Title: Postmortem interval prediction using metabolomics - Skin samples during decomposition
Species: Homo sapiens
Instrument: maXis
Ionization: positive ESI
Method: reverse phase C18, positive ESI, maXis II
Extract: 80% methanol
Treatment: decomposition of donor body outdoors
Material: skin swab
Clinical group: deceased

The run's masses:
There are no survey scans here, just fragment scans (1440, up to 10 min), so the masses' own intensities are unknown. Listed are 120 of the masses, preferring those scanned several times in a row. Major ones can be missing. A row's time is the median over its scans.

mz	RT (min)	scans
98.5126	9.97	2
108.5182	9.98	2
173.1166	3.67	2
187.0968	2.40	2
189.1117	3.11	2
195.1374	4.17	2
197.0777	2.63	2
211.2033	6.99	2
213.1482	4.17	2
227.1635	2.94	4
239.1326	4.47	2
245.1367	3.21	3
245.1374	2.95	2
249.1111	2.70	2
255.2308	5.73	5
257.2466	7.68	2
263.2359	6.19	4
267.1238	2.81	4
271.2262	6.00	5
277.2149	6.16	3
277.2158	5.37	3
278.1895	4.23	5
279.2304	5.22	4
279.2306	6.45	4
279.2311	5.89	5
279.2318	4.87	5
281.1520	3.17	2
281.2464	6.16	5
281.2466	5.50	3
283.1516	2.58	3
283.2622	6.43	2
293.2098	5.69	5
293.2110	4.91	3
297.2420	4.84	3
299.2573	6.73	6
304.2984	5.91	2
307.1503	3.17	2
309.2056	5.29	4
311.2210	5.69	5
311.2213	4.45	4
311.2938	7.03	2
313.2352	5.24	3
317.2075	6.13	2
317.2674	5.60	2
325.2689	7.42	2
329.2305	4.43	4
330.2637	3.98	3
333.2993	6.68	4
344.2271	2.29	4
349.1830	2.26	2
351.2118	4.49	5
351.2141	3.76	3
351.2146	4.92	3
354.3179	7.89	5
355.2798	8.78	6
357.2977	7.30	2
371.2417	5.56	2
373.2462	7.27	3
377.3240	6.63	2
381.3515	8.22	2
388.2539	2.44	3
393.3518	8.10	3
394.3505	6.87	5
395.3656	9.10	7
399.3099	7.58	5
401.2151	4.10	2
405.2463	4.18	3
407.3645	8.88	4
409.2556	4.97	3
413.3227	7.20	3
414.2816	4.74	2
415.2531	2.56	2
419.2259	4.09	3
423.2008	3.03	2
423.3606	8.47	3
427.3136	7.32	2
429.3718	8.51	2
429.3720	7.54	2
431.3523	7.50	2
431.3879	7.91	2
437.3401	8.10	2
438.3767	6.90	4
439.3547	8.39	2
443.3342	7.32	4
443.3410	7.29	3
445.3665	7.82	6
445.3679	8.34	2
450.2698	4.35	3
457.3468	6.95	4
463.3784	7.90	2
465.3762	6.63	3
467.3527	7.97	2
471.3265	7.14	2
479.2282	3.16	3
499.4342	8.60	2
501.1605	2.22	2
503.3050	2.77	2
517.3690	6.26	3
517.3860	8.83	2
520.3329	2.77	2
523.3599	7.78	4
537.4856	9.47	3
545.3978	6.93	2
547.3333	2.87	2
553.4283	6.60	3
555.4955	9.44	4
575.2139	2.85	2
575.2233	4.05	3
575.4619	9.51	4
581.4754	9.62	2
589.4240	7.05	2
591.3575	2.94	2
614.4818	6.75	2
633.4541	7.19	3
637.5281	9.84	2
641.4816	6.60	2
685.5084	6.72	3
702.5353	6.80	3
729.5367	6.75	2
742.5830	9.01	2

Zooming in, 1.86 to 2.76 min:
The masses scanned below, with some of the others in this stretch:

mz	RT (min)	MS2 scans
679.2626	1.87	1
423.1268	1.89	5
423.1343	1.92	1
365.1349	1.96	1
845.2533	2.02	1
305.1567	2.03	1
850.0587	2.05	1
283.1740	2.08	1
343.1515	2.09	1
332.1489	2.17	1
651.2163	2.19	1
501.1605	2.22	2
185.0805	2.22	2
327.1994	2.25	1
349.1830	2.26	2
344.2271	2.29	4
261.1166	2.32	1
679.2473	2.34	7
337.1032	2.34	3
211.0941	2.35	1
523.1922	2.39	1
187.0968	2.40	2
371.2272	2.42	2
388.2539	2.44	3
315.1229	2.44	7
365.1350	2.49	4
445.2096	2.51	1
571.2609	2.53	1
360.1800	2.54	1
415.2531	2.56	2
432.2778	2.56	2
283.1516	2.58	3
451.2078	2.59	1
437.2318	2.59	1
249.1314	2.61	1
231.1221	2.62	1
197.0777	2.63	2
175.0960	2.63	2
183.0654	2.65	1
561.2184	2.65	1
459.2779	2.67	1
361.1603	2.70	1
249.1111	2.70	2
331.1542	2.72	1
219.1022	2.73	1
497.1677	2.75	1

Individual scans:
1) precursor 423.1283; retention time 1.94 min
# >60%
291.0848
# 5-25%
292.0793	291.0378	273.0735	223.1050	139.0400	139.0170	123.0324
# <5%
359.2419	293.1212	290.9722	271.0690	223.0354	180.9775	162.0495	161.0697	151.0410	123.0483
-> Ion formula probably C20H23O10+.
Annotated peaks: 139.0400 C7H7O3+; 273.0735 C15H13O5+; 291.0378 C10H11O10+; 291.0848 C15H15O6+
Candidates for C20H22O10 [M+H]+, with the chance of each: OCC1OC(Oc2cc(O)c3c(c2)OC(c2ccc(O)c(O)c2)C(O)C3)C(O)C1O 0.06; Oc1cc(O)c2c(c1)OC(c1ccc(O)c(O)c1)C(OC1OCC(O)C(O)C1O)C2 0.03; Oc1ccc(C2Oc3c(c(O)cc(O)c3C3OCC(O)C(O)C3O)CC2O)cc1O 0.03; other 0.88

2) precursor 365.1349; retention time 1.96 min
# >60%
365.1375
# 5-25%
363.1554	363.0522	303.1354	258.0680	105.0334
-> Ion formula probably C20H22NaO5+.
Annotated peaks: 105.0334 C7H5O+; 303.1354 C19H20NaO2+ (loss of CH2O3); 365.1375 precursor
Candidates for C20H22O5 [M+Na]+, with the chance of each: Di(propylene glycol) dibenzoate, CC(COCC(C)OC(=O)c1ccccc1)OC(=O)c1ccccc1 0.09; 2-(2-benzoyloxypropoxy)propyl benzoate, CC(COC(=O)c1ccccc1)OCC(C)OC(=O)c1ccccc1 0.06; other 0.85

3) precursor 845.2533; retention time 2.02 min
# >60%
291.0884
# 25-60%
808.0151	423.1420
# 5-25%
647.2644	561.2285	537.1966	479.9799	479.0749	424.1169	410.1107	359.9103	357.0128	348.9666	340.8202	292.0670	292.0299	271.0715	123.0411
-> Ion formula probably C40H45O20+. Another ion of the same compound would help confirm this.
Annotated peaks: 291.0884 C15H15O6+; 561.2285 C29H37O11+

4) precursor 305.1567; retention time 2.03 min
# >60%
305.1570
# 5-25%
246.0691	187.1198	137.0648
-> Ion formula C12H26NaO7+; adduct and structure open. Another ion of the same compound would help confirm this.

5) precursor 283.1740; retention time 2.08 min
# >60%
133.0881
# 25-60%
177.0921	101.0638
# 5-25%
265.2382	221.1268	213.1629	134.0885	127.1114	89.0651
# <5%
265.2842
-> Ion formula C12H27O7+; adduct and structure open. A better scan would help confirm this. Some main peaks are unassigned, so the spectrum may be mixed.

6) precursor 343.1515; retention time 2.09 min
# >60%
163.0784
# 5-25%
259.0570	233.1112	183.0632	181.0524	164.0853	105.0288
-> Ion formula C20H23O5+; adduct and structure open. A better scan would help confirm this. Some main peaks are unassigned, so the spectrum may be mixed.

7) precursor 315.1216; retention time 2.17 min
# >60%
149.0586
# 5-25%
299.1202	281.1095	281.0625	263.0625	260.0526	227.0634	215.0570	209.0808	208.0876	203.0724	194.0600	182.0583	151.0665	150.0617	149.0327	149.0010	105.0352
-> Tentatively Diethylene glycol dibenzoate, O=C(OCCOCCOC(=O)c1ccccc1)c1ccccc1 or a related isomer (C18H18O5, [M+H]+).
Annotated peaks: 105.0352 C7H5O+; 149.0586 C9H9O2+; 203.0724 C12H11O3+; 209.0808 C11H13O4+
Candidates for C18H18O5 [M+H]+, with the chance of each: Diethylene glycol dibenzoate, O=C(OCCOCCOC(=O)c1ccccc1)c1ccccc1 0.43; other 0.57

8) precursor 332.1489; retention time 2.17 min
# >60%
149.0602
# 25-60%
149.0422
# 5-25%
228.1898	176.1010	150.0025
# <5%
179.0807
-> Ion formula probably C18H22NO5+. A better scan would help confirm this.
Annotated peaks: 149.0602 C9H9O2+

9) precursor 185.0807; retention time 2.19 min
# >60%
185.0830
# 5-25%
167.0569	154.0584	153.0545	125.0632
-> Likely formula C9H12O4 ([M+H]+, ion C9H13O4+).

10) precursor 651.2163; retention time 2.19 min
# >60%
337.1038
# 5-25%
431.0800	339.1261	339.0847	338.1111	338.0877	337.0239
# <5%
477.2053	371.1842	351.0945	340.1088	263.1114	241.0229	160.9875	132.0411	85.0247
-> Ion formula probably C36H36NaO10+. A better scan would help confirm this.
Annotated peaks: 85.0247 C2H6NaO2+; 431.0800 C24H15O8+

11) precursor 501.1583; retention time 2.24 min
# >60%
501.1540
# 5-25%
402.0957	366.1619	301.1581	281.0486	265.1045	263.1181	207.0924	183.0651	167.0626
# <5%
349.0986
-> Tentatively Kelampayoside A, COc1cc(OC2OC(COC3OCC(O)(CO)C3O)C(O)C(O)C2O)cc(OC)c1OC or a related isomer (C20H30O13, [M+Na]+). Another ion of the same compound would help confirm this.
Annotated peaks: 183.0651 C9H11O4+; 349.0986 C10H21O13+; 501.1540 precursor

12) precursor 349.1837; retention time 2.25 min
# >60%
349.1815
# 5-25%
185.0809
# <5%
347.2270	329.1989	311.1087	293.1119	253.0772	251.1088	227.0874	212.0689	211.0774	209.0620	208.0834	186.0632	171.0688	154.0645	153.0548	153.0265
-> Likely heptaethylene glycol, OCCOCCOCCOCCOCCOCCOCCO (C14H30O8, [M+Na]+). Class: Organooxygen compounds. Another ion of the same compound would help confirm this.
Annotated peaks: 153.0548 C8H9O3+; 185.0809 C9H13O4+; 349.1815 precursor

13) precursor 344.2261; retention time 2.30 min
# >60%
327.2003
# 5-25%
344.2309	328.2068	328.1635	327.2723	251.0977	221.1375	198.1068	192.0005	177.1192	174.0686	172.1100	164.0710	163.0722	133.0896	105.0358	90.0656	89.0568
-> Comes out with scan 12, and together they fit one molecule, C14H30O8, as [M+Na]+ there and [M+NH4]+ here. [M+NH4]+ of C14H30O8: heptaethylene glycol, OCCOCCOCCOCCOCCOCCOCCO. Class: Organooxygen compounds. A better scan would help confirm this.
Annotated peaks: 164.0710 C9H10NO2+; 327.2003 C14H31O8+ (loss of NH3); 344.2309 precursor
Candidates for C14H30O8 [M+NH4]+, with the chance of each: heptaethylene glycol, OCCOCCOCCOCCOCCOCCOCCO 0.91; other 0.09

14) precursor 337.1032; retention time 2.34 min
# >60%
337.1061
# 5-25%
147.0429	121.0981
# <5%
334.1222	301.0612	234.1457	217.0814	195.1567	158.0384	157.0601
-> Ion formula C18H18NaO5+; adduct and structure open. Another ion of the same compound would help confirm this.

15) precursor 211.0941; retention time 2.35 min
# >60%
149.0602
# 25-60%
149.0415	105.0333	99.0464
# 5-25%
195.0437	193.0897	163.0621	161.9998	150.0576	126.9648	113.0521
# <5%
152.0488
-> Likely 2-(2-Hydroxyethoxy)ethyl benzoate, O=C(OCCOCCO)c1ccccc1 (C11H14O4, [M+H]+). Class: Benzene and substituted derivatives. A better scan would help confirm this.
Annotated peaks: 105.0333 C7H5O+ benzoyl; 149.0602 C9H9O2+ (loss of C2H6O2)
Candidates for C11H14O4 [M+H]+, with the chance of each: 2-(2-Hydroxyethoxy)ethyl benzoate, O=C(OCCOCCO)c1ccccc1 0.77; other 0.23

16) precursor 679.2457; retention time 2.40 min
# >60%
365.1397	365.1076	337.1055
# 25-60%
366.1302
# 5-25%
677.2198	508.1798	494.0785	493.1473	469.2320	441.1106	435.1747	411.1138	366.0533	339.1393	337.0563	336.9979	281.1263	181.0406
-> Ion formula probably C35H35N8O5S+. A better scan would help confirm this.
Annotated peaks: 494.0785 C27H16N3O5S+
Candidates for C35H34N8O5S [M+H]+, with the chance of each: [C-]#[N+]C(=Cc1cc2c(s1)-c1ccc(N(C)CCOC(=O)NCc3ccc(COc4nc(N)nc5nc[nH]c45)cc3)cc1C2(C)C)C(=O)OC 0.24; COC(=O)C(C#N)=Cc1cc2c(s1)-c1ccc(N(C)CCOC(=O)NCc3ccc(COc4nc(N)nc5nc[nH]c45)cc3)cc1C2(C)C 0.07; other 0.69

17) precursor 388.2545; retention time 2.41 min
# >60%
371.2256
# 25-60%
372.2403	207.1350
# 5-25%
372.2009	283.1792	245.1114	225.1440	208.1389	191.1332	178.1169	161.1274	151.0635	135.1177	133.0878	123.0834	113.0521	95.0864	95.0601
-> Ion formula C16H38NO9+; adduct and structure open. Class: Organooxygen compounds. A better scan would help confirm this.
Annotated peaks: 95.0864 C7H11+; 135.1177 C10H15+; 371.2256 C16H35O9+ (loss of NH3)

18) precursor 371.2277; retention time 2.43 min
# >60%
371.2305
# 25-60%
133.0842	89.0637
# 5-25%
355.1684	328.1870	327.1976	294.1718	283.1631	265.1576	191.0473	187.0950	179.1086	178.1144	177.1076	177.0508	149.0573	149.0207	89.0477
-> Ion formula probably C16H35O9+. Some main peaks are unassigned, so the spectrum may be mixed.

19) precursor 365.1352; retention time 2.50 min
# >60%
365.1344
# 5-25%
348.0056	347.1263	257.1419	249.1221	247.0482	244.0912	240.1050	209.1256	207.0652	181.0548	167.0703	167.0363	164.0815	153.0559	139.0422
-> Ion formula C20H22NaO5+; adduct and structure open. Another ion of the same compound would help confirm this.

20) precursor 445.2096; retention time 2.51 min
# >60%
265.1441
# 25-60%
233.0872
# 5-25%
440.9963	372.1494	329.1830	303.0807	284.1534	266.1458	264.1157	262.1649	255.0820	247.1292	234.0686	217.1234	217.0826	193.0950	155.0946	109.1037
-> Ion formula C21H33O10+; adduct and structure open. A better scan would help confirm this. Some main peaks are unassigned, so the spectrum may be mixed.

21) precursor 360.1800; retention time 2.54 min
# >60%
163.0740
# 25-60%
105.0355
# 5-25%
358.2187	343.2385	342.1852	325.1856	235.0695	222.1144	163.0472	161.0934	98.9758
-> Ion formula probably C20H26NO5+.

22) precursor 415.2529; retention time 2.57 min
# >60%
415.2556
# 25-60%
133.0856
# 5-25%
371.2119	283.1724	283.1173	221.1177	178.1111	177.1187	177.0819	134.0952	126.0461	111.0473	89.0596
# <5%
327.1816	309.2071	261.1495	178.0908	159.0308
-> Ion formula C18H39O10+; adduct and structure open. A better scan would help confirm this.

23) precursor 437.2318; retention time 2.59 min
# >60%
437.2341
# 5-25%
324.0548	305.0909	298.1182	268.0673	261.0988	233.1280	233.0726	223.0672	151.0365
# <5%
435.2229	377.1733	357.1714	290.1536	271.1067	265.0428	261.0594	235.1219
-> Ion formula probably C18H38NaO10+. Another ion of the same compound would help confirm this.

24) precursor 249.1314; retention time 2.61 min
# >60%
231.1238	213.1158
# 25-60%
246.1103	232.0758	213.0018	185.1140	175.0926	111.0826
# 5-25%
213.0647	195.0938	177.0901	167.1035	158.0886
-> Ion formula C11H21O6+; adduct and structure open. A better scan would help confirm this. Some main peaks are unassigned, so the spectrum may be mixed.

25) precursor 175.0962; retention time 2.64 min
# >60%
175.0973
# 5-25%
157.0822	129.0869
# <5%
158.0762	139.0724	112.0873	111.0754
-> Likely formula C8H14O4 ([M+H]+, ion C8H15O4+).

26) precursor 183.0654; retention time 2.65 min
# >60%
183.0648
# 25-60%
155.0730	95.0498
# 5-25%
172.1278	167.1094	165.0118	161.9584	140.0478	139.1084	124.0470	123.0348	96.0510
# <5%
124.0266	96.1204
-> Likely formula C9H10O4 ([M+H]+, ion C9H11O4+).

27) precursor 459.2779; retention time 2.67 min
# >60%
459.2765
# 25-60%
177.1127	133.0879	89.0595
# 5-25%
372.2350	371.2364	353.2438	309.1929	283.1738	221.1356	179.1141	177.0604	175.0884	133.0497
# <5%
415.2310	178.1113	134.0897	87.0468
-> Likely decaethylene glycol, OCCOCCOCCOCCOCCOCCOCCOCCOCCOCCO (C20H42O11, [M+H]+). Class: Organooxygen compounds.
Annotated peaks: 89.0595 C4H9O2+; 133.0497 C5H9O4+; 177.1127 C8H17O4+; 283.1738 C12H27O7+; 309.1929 C14H29O7+; 459.2765 precursor
Candidates for C20H42O11 [M+H]+, with the chance of each: decaethylene glycol, OCCOCCOCCOCCOCCOCCOCCOCCOCCOCCO 0.83; other 0.17

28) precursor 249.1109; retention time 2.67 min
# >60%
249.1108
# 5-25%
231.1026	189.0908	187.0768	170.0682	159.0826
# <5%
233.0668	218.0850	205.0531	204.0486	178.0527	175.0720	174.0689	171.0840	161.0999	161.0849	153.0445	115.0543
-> Ion formula probably C14H17O4+.

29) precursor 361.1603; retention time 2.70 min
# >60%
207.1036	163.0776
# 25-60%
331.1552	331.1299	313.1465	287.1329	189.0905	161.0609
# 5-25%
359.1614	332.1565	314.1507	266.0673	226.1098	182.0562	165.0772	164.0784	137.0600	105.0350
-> Ion formula probably C20H25O6+. A better scan would help confirm this.
Annotated peaks: 105.0350 C7H5O+; 137.0600 C8H9O2+; 161.0609 C10H9O2+; 165.0772 C6H13O5+; 189.0905 C12H13O2+; 207.1036 C12H15O3+; 313.1465 C19H21O4+ (loss of CH4O2); 331.1552 C19H23O5+ (loss of CH2O)
Candidates for C20H24O6 [M+H]+, with the chance of each: Dibenzo-18-crown-6, c1ccc2c(c1)OCCOCCOc1ccccc1OCCOCCO2 0.09; Isolariciresinol, COc1cc(C2c3cc(O)c(OC)cc3CC(CO)C2CO)ccc1O 0.05; other 0.86

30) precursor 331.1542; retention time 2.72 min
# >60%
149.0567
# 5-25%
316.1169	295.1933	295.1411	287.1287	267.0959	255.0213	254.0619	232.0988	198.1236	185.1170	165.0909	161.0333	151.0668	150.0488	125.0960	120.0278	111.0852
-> Ion formula probably C19H23O5+. A better scan would help confirm this. Some main peaks are unassigned, so the spectrum may be mixed.

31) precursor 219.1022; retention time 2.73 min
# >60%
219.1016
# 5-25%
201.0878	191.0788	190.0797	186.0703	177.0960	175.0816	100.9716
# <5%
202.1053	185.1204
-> Ion formula probably C13H15O3+. A better scan would help confirm this.

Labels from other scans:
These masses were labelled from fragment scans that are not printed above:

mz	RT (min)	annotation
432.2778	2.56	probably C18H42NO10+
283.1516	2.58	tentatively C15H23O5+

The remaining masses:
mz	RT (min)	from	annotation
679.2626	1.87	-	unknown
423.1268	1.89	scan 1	tentatively C20H23O10+
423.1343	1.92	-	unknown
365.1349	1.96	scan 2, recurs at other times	tentatively C20H22NaO5+ (perhaps background, or a peak's tail)
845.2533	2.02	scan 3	tentatively C40H45O20+
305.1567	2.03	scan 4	probably C12H26NaO7+
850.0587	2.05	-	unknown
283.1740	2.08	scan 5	probably C12H27O7+ (the spectrum may be mixed), in a PEG-type series, so probably a contaminant
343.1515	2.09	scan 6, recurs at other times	probably C20H23O5+ (the spectrum may be mixed) (perhaps background, or a peak's tail)
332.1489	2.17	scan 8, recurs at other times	tentatively C18H22NO5+ (perhaps background, or a peak's tail)
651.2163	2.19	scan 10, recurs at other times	tentatively C36H36NaO10+ (perhaps background, or a peak's tail)
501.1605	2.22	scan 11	tentatively Kelampayoside A or an isomer, C20H30O13 [M+Na]+
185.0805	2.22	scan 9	probably C9H12O4 [M+H]+
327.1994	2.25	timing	probably [M+H]+ of the molecule that gives 344.2271 (likely heptaethylene glycol), usually a lab contaminant
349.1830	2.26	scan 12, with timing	probably [M+Na]+ of the molecule that gives 344.2271 (likely heptaethylene glycol), usually a lab contaminant
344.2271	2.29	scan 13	likely heptaethylene glycol, C14H30O8 [M+NH4]+, usually a lab contaminant
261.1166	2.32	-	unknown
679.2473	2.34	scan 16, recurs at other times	tentatively C35H35N8O5S+ (perhaps background, or a peak's tail)
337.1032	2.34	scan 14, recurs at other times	probably C18H18NaO5+ (perhaps background, or a peak's tail)
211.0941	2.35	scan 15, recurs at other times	likely 2-(2-Hydroxyethoxy)ethyl benzoate, C11H14O4 [M+H]+, usually a lab contaminant (perhaps background, or a peak's tail)
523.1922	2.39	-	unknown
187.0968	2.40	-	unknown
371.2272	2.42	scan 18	tentatively C16H35O9+ (the spectrum may be mixed), in a PEG-type series, so probably a contaminant
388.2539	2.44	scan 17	probably C16H38NO9+
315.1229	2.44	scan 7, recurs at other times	tentatively Diethylene glycol dibenzoate or an isomer, C18H18O5 [M+H]+, usually a lab contaminant (perhaps background, or a peak's tail)
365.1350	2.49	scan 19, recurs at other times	probably C20H22NaO5+ (perhaps background, or a peak's tail)
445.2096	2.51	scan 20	probably C21H33O10+ (the spectrum may be mixed)
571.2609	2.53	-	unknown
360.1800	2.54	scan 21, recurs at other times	tentatively C20H26NO5+ (perhaps background, or a peak's tail)
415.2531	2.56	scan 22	probably C18H39O10+, in a PEG-type series, so probably a contaminant
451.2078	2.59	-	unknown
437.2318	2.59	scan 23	tentatively C18H38NaO10+
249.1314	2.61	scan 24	probably C11H21O6+ (the spectrum may be mixed)
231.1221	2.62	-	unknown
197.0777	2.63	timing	probably [M+Na]+ of the molecule that gives 175.0960 (C8H14O4)
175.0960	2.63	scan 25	probably C8H14O4 [M+H]+
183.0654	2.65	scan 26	probably C9H10O4 [M+H]+
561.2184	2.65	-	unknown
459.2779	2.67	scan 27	likely decaethylene glycol, C20H42O11 [M+H]+, usually a lab contaminant
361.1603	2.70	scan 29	tentatively C20H25O6+
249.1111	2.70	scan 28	tentatively C14H17O4+
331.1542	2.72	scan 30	tentatively C19H23O5+ (the spectrum may be mixed)
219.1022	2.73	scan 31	tentatively C13H15O3+
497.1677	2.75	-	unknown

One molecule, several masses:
- At 2.29 min, 3 masses probably come from one molecule, likely heptaethylene glycol (C14H30O8), usually a lab contaminant: 344.2271 [M+NH4]+, 327.1994 [M+H]+ and 349.1830 [M+Na]+.
- At 2.63 min, 2 masses probably come from one molecule, C8H14O4: 175.0960 [M+H]+ and 197.0777 [M+Na]+.